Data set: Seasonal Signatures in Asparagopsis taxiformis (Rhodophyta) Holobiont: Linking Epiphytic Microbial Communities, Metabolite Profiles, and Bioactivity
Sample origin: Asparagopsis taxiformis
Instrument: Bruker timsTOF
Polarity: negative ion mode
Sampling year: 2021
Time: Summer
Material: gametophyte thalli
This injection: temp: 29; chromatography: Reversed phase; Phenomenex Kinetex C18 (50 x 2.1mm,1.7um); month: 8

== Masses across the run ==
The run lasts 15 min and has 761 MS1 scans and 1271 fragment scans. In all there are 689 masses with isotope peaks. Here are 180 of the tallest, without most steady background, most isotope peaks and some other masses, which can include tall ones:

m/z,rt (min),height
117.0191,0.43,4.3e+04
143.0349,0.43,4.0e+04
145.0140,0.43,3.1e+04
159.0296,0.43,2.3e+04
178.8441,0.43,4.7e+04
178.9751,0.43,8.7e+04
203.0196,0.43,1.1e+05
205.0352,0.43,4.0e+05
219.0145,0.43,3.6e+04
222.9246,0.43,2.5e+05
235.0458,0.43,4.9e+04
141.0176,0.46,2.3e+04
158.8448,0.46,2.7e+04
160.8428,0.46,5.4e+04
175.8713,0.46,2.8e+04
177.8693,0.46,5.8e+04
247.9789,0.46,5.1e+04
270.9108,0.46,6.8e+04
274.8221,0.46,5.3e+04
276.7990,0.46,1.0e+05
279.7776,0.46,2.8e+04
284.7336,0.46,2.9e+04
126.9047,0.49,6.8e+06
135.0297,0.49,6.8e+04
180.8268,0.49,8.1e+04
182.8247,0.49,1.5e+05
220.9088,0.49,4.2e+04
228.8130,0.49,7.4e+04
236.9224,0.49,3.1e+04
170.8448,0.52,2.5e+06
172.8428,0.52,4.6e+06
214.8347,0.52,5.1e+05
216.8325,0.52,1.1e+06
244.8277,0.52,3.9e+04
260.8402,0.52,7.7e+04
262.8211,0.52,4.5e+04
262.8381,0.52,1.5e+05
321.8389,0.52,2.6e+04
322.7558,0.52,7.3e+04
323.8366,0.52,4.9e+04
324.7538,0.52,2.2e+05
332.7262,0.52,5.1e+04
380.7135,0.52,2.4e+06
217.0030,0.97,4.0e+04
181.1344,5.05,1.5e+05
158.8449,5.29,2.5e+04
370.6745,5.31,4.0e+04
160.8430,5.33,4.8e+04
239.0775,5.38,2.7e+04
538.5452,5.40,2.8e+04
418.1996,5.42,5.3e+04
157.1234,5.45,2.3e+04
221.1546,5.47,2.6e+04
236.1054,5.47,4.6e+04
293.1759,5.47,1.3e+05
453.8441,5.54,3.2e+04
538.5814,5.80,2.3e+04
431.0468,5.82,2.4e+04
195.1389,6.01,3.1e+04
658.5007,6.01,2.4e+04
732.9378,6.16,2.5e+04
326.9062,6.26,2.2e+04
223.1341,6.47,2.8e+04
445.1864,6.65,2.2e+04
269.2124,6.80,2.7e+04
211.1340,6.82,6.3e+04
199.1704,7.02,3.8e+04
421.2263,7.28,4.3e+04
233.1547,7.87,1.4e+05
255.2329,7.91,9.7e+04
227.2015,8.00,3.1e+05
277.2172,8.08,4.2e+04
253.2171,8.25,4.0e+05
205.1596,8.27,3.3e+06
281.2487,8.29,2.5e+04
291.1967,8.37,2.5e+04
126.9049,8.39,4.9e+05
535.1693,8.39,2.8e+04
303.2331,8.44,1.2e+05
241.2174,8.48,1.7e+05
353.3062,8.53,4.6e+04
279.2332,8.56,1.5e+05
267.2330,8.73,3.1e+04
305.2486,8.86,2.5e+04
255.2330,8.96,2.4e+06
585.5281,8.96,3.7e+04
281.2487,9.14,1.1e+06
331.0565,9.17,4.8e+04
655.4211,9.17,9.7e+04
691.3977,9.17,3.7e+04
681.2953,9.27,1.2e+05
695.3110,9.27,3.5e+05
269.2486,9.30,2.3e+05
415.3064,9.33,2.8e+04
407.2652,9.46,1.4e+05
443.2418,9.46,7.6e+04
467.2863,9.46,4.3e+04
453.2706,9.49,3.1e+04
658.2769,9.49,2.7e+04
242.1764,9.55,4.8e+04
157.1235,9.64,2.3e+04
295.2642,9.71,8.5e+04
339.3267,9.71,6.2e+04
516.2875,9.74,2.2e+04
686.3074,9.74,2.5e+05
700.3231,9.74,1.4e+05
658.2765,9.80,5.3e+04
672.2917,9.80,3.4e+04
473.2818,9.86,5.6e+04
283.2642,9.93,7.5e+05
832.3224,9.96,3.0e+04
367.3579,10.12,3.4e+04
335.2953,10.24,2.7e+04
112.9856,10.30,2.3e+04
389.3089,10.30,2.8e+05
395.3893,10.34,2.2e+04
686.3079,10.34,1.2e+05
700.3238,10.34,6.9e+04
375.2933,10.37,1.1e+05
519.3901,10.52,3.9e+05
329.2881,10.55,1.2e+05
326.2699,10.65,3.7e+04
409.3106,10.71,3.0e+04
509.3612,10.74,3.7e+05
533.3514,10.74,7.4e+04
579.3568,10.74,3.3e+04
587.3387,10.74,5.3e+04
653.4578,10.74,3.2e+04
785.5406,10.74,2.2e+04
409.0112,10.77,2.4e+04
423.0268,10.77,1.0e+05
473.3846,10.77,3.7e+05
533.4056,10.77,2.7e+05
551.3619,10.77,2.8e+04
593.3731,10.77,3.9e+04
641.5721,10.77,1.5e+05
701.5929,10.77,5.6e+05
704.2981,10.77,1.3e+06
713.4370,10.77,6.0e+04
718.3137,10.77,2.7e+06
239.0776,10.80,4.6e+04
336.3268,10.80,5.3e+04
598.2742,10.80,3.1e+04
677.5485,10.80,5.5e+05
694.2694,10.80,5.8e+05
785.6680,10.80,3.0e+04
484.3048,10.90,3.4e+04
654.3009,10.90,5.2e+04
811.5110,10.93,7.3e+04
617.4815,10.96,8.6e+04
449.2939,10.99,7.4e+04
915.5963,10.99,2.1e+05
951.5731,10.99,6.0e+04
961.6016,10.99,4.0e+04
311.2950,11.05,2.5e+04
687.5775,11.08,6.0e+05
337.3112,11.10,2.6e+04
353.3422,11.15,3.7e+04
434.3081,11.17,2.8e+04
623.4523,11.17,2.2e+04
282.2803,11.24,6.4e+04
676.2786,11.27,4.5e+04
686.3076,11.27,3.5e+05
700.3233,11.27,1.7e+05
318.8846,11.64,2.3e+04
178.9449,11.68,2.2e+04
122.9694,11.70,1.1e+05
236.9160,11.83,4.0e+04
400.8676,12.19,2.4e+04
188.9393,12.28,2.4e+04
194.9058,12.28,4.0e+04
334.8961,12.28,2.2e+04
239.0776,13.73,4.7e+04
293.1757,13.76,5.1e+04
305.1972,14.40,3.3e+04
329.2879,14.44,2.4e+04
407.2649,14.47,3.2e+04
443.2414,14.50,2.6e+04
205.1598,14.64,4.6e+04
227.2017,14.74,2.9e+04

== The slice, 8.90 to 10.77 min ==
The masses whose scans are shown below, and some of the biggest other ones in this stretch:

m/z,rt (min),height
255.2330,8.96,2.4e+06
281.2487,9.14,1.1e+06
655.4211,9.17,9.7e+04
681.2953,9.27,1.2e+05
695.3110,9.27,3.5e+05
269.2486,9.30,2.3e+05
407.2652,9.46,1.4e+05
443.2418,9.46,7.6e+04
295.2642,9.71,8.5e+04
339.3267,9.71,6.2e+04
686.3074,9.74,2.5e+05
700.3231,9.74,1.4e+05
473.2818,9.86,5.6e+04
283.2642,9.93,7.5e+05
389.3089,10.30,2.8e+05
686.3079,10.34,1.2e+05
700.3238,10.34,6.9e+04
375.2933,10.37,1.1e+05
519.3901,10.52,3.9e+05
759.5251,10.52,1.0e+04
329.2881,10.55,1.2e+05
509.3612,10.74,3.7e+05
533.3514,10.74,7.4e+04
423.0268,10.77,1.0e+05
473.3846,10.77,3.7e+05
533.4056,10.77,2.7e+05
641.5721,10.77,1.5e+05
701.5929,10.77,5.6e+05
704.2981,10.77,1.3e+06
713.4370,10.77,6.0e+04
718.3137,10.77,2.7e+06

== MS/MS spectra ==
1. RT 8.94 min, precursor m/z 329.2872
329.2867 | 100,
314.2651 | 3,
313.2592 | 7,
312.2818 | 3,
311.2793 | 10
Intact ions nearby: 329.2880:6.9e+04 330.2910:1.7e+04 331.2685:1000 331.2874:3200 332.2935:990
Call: Best ion formula, uncertain: C20H41OS-. This scan alone may not settle the call.

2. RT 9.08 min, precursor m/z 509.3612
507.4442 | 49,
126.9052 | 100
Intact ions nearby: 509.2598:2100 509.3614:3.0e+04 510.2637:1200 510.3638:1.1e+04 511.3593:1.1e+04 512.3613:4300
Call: Best ion formula, uncertain: C27H54ClO6-. This ion alone may not settle the call. Some main peaks are unassigned, so the spectrum may be mixed.

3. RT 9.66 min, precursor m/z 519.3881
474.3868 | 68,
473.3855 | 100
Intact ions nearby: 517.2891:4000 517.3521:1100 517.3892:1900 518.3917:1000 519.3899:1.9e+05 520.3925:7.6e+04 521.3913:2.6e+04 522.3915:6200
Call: The ion is C28H55O8-. Estimated probability 0.97.
Annotated peaks: 473.3855 C27H53O6- (loss of CH2O2)

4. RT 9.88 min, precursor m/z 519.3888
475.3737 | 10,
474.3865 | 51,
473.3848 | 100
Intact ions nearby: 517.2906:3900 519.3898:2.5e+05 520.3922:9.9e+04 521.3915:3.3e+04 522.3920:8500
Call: The ion is C28H55O8-. This scan alone may not settle the call. Estimated probability 0.91.
Annotated peaks: 473.3848 C27H53O6- (loss of CH2O2)

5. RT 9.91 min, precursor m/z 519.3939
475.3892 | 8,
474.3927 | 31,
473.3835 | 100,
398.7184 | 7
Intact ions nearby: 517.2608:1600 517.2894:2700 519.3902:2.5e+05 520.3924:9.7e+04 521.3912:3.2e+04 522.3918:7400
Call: Best ion formula, uncertain: C28H55O8-. Estimated probability 0.72.
Annotated peaks: 473.3835 C27H53O6- (loss of CH2O2)

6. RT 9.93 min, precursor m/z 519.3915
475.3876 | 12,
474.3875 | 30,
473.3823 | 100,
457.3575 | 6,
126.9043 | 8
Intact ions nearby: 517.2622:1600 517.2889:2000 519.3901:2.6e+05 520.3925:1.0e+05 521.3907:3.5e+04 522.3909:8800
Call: Best ion formula, uncertain: C28H55O8-. This scan alone may not settle the call.

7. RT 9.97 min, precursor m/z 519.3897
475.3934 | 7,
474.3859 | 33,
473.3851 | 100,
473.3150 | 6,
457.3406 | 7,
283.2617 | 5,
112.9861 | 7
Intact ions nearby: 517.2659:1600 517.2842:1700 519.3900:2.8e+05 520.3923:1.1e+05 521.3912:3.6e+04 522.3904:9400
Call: The ion is C28H55O8-. This scan alone may not settle the call. Estimated probability 0.91.
Annotated peaks: 473.3851 C27H53O6- (loss of CH2O2)

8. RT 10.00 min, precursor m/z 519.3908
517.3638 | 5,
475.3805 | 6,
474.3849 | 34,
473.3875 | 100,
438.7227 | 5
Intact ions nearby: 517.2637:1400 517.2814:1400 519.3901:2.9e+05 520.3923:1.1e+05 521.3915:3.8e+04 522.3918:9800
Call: The ion is C28H55O8-. This scan alone may not settle the call.

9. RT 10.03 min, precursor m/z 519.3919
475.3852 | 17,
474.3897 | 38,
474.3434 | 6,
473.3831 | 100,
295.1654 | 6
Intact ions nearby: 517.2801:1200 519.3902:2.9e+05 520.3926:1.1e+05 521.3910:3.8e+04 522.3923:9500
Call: The ion is C28H55O8-. This scan alone may not settle the call. Estimated probability 0.92.
Annotated peaks: 473.3831 C27H53O6- (loss of CH2O2)

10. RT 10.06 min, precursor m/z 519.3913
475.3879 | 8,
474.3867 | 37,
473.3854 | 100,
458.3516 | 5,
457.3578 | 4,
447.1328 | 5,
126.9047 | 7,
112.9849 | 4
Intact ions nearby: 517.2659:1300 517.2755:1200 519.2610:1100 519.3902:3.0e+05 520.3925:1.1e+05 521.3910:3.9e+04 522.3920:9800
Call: The ion is C28H55O8-. This scan alone may not settle the call. Estimated probability 0.95.
Annotated peaks: 473.3854 C27H53O6- (loss of CH2O2)

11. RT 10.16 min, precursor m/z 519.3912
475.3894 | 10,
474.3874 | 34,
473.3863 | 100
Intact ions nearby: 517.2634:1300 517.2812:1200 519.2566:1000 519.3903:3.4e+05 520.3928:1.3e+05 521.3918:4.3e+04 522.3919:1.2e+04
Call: Best ion formula, uncertain: C28H55O8-. Estimated probability 0.72.
Annotated peaks: 473.3863 C27H53O6- (loss of CH2O2)

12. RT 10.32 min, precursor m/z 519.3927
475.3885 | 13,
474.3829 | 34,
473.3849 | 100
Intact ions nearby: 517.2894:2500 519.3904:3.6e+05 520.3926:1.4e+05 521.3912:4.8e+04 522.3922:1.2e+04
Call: Best ion formula, uncertain: C28H55O8-. Estimated probability 0.72.
Annotated peaks: 473.3849 C27H53O6- (loss of CH2O2)

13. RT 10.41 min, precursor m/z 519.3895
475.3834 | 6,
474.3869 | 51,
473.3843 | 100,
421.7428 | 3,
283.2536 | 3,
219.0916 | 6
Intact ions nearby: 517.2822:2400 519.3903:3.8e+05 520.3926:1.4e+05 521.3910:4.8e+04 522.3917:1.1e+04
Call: The ion is C28H55O8-. This scan alone may not settle the call. Estimated probability 0.96.
Annotated peaks: 473.3843 C27H53O6- (loss of CH2O2)

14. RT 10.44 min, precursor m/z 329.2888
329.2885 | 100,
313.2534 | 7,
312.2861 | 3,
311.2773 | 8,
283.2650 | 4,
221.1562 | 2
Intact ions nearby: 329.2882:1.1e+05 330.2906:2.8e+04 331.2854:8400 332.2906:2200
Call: Best ion formula, uncertain: C20H41OS-. This scan alone may not settle the call.

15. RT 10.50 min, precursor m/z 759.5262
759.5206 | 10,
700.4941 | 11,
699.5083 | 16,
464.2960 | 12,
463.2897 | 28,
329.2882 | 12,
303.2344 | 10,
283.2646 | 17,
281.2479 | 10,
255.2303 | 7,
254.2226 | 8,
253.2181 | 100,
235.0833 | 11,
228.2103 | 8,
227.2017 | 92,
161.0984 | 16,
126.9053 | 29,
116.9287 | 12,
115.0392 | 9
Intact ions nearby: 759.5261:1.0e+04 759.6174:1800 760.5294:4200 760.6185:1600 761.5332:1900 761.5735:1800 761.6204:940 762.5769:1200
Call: Best ion formula, uncertain: C41H75O12-. Estimated probability 0.52.
Annotated peaks: 115.0392 C5H7O3- | 227.2017 C14H27O2- | 235.0833 C9H15O7- | 253.2181 C16H29O2- | 281.2479 C18H33O2- | 283.2646 C18H35O2- | 463.2897 C23H43O9- | 699.5083 C39H71O10- (loss of C2H4O2) | 759.5206 precursor

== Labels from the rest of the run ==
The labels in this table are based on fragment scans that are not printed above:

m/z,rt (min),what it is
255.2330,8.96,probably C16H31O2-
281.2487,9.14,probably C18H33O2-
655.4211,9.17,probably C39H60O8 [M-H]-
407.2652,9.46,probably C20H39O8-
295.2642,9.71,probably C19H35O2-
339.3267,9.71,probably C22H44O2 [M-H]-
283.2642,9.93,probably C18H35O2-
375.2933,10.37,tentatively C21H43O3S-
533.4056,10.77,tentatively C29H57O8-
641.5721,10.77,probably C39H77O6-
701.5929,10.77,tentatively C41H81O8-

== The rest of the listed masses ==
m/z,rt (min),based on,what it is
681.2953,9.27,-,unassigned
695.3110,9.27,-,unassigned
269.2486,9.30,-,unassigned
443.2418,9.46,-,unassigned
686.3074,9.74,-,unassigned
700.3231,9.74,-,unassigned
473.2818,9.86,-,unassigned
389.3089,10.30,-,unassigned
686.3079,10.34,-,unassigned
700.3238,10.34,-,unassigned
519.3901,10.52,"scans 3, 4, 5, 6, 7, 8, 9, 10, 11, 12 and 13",C28H55O8-
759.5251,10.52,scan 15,tentatively C41H75O12-
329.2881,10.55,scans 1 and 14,tentatively C20H41OS-
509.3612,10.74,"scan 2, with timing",probably [M+Cl]- of the molecule that gives 533.4056 (tentatively C27H54O6)
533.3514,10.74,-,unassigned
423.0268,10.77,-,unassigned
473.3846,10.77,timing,probably [M-H]- of the molecule that gives 533.4056 (tentatively C27H54O6)
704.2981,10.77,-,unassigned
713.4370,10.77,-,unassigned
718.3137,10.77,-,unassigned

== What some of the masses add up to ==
- At 10.77 min, 3 masses probably come from one molecule, C27H54O6: 533.4056 [M+CH3COO]-, 473.3846 [M-H]- and 509.3612 [M+Cl]-.